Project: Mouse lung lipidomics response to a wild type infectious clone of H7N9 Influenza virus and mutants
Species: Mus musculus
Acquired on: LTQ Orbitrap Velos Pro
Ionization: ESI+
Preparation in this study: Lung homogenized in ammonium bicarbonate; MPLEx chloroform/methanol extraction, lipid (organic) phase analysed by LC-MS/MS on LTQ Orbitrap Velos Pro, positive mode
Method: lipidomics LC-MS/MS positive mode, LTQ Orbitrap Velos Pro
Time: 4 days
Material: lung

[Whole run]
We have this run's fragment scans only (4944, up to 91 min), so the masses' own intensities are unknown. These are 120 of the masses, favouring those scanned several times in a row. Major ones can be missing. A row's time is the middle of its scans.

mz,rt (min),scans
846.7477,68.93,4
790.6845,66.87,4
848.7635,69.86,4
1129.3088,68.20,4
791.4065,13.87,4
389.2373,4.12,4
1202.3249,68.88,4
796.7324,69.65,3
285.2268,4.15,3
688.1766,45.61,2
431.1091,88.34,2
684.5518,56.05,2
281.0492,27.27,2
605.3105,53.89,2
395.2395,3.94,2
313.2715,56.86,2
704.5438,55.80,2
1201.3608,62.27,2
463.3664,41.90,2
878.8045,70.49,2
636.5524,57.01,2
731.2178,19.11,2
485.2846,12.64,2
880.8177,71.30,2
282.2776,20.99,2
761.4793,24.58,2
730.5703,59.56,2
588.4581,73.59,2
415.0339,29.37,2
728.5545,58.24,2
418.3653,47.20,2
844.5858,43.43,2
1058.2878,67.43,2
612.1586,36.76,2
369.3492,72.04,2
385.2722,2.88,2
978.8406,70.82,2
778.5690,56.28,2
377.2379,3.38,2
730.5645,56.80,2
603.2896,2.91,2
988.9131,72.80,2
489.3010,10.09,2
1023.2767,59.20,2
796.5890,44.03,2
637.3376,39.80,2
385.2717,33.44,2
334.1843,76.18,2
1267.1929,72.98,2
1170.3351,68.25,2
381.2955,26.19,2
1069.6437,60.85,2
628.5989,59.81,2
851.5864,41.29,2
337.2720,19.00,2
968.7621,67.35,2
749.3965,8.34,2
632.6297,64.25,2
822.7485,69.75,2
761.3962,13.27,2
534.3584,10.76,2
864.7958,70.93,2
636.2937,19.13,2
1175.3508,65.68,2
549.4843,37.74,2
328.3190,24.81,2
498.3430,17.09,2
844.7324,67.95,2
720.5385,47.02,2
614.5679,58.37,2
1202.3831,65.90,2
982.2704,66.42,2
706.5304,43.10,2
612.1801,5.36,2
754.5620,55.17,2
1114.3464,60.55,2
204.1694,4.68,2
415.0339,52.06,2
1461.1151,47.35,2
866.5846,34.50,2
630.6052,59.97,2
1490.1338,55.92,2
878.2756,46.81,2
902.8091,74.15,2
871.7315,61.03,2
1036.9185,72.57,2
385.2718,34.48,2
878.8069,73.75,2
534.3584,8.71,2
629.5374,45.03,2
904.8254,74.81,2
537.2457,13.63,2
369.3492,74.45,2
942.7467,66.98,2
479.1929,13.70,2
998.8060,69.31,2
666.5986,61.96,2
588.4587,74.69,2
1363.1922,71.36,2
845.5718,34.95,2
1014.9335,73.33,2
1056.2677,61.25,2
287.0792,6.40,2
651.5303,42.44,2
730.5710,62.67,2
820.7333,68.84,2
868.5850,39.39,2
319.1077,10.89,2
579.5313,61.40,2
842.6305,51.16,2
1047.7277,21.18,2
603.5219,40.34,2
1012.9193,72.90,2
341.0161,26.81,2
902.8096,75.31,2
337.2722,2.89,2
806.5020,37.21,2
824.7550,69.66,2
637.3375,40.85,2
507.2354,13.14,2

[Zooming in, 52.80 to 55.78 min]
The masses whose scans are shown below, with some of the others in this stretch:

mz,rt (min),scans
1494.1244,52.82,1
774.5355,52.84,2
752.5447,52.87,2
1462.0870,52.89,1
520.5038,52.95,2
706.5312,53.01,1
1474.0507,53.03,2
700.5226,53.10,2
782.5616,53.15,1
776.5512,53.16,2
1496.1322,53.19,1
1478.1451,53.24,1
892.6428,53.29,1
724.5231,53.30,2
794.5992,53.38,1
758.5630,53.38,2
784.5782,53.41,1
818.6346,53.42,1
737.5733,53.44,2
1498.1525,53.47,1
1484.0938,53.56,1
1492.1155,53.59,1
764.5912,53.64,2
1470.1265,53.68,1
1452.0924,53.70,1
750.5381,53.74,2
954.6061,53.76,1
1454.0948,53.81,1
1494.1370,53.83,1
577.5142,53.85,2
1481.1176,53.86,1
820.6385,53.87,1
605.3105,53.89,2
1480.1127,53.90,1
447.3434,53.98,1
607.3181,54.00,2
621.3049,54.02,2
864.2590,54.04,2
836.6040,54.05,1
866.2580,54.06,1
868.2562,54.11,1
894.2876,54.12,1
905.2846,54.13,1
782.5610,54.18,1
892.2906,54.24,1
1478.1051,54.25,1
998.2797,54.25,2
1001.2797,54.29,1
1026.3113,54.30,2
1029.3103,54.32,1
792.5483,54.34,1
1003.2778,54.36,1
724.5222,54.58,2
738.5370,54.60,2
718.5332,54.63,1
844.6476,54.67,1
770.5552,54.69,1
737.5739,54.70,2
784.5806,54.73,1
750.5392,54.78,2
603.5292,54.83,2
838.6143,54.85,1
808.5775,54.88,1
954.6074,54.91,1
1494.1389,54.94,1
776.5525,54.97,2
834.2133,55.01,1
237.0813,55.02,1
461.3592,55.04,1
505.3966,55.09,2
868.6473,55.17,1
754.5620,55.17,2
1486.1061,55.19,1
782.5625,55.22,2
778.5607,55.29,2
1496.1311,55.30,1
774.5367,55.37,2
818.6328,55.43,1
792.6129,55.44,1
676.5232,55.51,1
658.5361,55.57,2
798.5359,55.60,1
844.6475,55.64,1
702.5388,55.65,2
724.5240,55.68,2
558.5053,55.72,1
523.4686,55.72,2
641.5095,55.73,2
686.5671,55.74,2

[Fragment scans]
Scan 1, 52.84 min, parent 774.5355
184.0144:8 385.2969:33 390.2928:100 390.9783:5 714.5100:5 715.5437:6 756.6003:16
Composition C45H77NO7P+; not identified further. This scan alone may not settle the call.

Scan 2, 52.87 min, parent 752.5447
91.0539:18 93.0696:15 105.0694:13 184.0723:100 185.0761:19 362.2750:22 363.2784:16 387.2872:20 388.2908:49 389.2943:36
Small ions: 105.0694 C8H9+, 93.0696 C7H9+, 91.0539 C7H7+.

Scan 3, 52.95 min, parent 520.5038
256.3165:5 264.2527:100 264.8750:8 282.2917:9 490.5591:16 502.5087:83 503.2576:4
Composition C34H66NO2+; not identified further. This scan alone may not settle the call. Some main peaks are unassigned, so the spectrum may be mixed.

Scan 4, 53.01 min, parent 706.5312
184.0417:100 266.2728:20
Best ion formula, uncertain: C38H77NO8P+. This scan alone may not settle the call. Some main peaks are unassigned, so the spectrum may be mixed.

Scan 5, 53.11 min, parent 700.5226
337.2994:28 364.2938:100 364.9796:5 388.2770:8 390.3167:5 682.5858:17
Composition C39H75NO7P+; not identified further. This scan alone may not settle the call.

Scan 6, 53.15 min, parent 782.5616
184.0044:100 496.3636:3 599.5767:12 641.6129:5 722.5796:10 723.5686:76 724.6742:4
Best ion formula, uncertain: C44H81NO8P+. This scan alone may not settle the call.

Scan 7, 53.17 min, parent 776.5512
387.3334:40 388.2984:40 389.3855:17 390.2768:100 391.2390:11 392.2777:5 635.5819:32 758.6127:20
Composition C45H79NO7P+; not identified further. Estimated probability 0.96. Class: Glycerophospholipids. This scan alone may not settle the call.
Assigned peaks:
  388.2984 C28H38N+
  390.2768 C27H36NO+
  392.2777 C23H38NO4+

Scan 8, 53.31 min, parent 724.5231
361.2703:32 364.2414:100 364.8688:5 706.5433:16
Best ion formula, uncertain: C41H75NO7P+.

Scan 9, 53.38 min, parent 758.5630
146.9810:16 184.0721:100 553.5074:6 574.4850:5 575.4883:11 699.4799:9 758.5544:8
Best ion formula, uncertain: C42H81NO8P+. This scan alone may not settle the call. Estimated probability 0.52.
Assigned peaks:
  184.0721 C5H15NO4P+
  575.4883 C36H65NO4+•

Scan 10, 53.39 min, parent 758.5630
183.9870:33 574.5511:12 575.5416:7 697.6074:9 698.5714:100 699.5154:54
Best ion formula, uncertain: C42H81NO8P+.

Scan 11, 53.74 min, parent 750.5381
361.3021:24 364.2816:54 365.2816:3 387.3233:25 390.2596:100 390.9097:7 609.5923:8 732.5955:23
Composition C43H77NO7P+; not identified further. This scan alone may not settle the call.

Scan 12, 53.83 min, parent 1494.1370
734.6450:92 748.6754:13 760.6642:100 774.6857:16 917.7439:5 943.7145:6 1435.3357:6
Best ion formula, uncertain: C80H164N2NaO16P2+. This ion alone may not settle the call. Some main peaks are unassigned, so the spectrum may be mixed.

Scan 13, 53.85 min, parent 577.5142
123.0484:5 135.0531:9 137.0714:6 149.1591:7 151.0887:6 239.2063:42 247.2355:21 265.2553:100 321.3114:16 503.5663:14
Composition C37H69O4+; not identified further. This scan alone may not settle the call.

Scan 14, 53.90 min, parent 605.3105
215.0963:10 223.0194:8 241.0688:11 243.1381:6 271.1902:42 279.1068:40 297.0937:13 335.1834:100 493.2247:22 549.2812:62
Composition C33H51O6P2+; not identified further. This scan alone may not settle the call.

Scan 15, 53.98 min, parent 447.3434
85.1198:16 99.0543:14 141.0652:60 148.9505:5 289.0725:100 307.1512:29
Small ions: 141.0652 C6H9N2O2+, 99.0543 C4H7N2O+.

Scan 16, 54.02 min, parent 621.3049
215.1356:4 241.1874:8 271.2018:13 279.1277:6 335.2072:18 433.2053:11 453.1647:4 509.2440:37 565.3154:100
Composition C33H51O7P2+; not identified further. This scan alone may not settle the call.

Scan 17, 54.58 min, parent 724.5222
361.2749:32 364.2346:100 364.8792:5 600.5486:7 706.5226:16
Best ion formula, uncertain: C41H75NO7P+. This scan alone may not settle the call. Estimated probability 0.70.
Assigned peaks:
  361.2749 C26H35N+•

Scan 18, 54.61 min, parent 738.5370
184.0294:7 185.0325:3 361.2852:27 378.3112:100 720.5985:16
C42H77NO7P+; most likely C42H76NO7P as [M+H]+. No structure assigned. Estimated probability 0.82. Class: Glycerophospholipids. This scan alone may not settle the call.
Assigned peaks:
  361.2852 C20H42O3P+
  378.3112 C20H45NO3P+

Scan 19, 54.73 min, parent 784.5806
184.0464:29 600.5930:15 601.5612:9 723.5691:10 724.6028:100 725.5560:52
Best ion formula, uncertain: C44H83NO8P+. This scan alone may not settle the call.

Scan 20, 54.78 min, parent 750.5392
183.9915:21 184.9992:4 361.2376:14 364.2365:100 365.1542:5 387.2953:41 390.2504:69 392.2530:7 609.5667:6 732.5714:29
Best ion formula, uncertain: C43H77NO7P+. Estimated probability 0.73. Class: Glycerophospholipids.
Assigned peaks:
  183.9915 C7H5O4P+•
  184.9992 C7H6O4P+
  361.2376 C25H31NO+•

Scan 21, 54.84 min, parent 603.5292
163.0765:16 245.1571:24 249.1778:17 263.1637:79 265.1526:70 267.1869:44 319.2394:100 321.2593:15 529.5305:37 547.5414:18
Composition C39H71O4+; not identified further. This scan alone may not settle the call.

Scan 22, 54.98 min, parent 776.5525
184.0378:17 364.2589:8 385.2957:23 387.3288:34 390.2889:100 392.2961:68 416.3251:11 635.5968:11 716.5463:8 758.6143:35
Best ion formula, uncertain: C45H79NO7P+. Estimated probability 0.59. Class: Glycerophospholipids.
Assigned peaks:
  184.0378 C11H6NO2+
  364.2589 C18H39NO4P+
  385.2957 C25H39NO2+•
  416.3251 C27H44O3+•
  635.5968 C44H77NO+•

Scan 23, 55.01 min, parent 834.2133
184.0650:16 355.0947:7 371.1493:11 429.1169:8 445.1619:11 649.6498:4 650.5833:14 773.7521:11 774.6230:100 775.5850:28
Reads as siloxane background ion. This scan alone may not settle the call. Estimated probability 0.93.

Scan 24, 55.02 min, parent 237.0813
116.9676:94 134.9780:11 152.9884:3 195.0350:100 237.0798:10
Reads as inorganic or metal-containing ion. Estimated probability 0.93.

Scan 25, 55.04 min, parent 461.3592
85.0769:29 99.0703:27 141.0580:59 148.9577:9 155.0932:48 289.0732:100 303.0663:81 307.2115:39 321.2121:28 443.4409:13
Best ion formula, uncertain: C29H49O4+. This scan alone may not settle the call. Some main peaks are unassigned, so the spectrum may be mixed.

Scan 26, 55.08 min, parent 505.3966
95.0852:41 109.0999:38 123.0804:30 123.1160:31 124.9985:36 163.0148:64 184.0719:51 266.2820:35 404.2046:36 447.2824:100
Small ions: 123.1160 C9H15+, 123.0804 C8H11O+, 95.0852 C7H11+.

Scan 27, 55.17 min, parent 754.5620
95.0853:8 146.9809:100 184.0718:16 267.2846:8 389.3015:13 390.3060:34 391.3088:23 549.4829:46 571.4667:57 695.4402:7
Small ions: 95.0853 C7H11+.

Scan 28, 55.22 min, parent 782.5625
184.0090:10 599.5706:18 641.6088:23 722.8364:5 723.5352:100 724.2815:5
Composition C42H82NNaO8P+; not identified further. This scan alone may not settle the call.

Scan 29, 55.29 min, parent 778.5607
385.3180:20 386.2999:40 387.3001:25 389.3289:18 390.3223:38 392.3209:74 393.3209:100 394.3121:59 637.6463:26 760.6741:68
Best ion formula, uncertain: C45H79NO7P+. The selected precursor is its M+2 isotope peak.

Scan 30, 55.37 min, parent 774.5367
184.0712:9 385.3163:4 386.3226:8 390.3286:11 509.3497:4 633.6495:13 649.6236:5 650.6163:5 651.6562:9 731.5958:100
Composition C45H77NO7P+; not identified further. This scan alone may not settle the call. Some main peaks are unassigned, so the spectrum may be mixed.

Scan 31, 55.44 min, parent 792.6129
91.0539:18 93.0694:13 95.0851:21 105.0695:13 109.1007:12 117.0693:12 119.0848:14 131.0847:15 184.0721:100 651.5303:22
Small ions: 131.0847 C10H11+, 119.0848 C9H11+, 117.0693 C9H9+, 109.1007 C8H13+, 105.0695 C8H9+, 95.0851 C7H11+, 93.0694 C7H9+, 91.0539 C7H7+.

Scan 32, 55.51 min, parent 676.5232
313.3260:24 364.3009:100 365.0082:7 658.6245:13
Composition C37H75NO7P+; not identified further. This scan alone may not settle the call.

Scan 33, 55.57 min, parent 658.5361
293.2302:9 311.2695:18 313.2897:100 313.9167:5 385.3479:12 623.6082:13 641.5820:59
Composition C41H72NO5+; not identified further. This scan alone may not settle the call.

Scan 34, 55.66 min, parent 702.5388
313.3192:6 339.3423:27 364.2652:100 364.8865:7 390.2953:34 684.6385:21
Composition C39H77NO7P+; not identified further.

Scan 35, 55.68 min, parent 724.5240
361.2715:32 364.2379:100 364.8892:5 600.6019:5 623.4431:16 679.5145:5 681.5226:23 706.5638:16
Best ion formula, uncertain: C41H75NO7P+. Estimated probability 0.82. Class: Glycerophospholipids.
Assigned peaks:
  361.2715 C23H37O3+
  623.4431 C39H62NO3P+•

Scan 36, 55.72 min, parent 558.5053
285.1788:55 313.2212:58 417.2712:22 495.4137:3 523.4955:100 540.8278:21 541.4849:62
Best ion formula, uncertain: C33H68NO5+.

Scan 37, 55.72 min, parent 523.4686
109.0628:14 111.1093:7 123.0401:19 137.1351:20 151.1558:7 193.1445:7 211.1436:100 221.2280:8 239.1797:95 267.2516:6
Composition C33H63O4+; not identified further. This scan alone may not settle the call.

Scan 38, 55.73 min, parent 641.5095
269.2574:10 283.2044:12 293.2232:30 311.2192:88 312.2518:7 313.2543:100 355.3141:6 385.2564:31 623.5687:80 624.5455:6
Composition C41H69O5+; not identified further. This scan alone may not settle the call.

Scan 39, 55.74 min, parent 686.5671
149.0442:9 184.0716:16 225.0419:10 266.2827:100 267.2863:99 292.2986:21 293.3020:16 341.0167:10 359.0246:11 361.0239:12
Best ion formula, uncertain: C43H76NO5+. This scan alone may not settle the call.

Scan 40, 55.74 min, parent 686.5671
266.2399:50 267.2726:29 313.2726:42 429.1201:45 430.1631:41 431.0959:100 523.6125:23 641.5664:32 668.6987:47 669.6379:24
Best ion formula, uncertain: C43H76NO5+. This scan alone may not settle the call.

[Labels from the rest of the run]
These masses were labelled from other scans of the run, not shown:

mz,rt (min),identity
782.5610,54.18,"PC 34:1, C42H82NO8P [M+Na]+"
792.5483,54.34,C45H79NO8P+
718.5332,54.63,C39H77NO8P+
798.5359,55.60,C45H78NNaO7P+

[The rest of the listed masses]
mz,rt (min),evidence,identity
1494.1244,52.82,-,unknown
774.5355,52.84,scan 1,probably C45H77NO7P+
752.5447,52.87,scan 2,unknown
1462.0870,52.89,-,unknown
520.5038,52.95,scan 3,probably C34H66NO2+ (the spectrum may be mixed)
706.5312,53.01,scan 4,tentatively C38H77NO8P+ (the spectrum may be mixed)
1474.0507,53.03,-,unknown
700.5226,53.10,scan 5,probably C39H75NO7P+
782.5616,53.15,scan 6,tentatively C44H81NO8P+
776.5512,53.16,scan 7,probably C45H79NO7P+
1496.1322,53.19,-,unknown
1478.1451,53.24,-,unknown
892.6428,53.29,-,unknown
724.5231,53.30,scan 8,tentatively C41H75NO7P+
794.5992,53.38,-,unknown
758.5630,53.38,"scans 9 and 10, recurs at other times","tentatively C42H81NO8P+ (perhaps background, or a peak's tail)"
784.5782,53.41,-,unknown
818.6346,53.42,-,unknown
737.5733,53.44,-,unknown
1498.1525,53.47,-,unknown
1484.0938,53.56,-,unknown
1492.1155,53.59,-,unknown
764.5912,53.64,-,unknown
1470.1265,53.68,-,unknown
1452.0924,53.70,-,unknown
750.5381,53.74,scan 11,probably C43H77NO7P+
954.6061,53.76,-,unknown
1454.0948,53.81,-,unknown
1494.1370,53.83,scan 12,tentatively C80H164N2NaO16P2+ (the spectrum may be mixed)
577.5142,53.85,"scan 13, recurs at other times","probably C37H69O4+ (perhaps background, or a peak's tail)"
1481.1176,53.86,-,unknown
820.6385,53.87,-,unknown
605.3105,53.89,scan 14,probably C33H51O6P2+
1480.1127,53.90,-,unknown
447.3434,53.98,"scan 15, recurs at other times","unknown (perhaps background, or a peak's tail)"
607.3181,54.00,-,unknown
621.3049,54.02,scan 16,probably C33H51O7P2+
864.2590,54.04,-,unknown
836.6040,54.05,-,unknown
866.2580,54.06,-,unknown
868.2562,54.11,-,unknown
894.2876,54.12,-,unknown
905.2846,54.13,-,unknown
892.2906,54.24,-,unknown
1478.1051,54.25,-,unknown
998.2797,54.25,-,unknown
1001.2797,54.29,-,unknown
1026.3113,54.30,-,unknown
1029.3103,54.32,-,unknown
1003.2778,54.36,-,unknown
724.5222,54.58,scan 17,tentatively C41H75NO7P+
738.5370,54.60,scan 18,probably C42H76NO7P [M+H]+
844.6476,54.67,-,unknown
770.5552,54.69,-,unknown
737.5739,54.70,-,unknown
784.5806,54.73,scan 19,tentatively C44H83NO8P+
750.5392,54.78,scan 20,tentatively C43H77NO7P+
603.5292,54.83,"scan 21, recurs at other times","probably C39H71O4+ (perhaps background, or a peak's tail)"
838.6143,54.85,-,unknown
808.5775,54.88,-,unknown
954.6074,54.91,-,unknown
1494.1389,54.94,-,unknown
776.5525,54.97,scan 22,tentatively C45H79NO7P+
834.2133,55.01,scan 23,probably a siloxane background ion
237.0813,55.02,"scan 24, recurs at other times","probably an inorganic or metal-containing ion (perhaps background, or a peak's tail)"
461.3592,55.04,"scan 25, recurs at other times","tentatively C29H49O4+ (the spectrum may be mixed) (perhaps background, or a peak's tail)"
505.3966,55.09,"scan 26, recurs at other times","unknown (perhaps background, or a peak's tail)"
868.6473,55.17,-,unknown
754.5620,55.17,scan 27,unknown
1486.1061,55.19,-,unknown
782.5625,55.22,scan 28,probably C42H82NNaO8P+
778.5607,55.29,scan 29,perhaps an isotope peak of C45H79NO7P+
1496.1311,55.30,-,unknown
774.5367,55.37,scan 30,probably C45H77NO7P+ (the spectrum may be mixed)
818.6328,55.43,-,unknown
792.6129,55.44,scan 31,unknown
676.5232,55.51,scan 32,probably C37H75NO7P+
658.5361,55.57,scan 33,probably C41H72NO5+
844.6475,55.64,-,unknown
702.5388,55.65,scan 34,probably C39H77NO7P+
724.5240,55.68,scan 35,tentatively C41H75NO7P+
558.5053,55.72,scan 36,tentatively C33H68NO5+
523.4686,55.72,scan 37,probably C33H63O4+
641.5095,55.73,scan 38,probably C41H69O5+
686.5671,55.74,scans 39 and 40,tentatively C43H76NO5+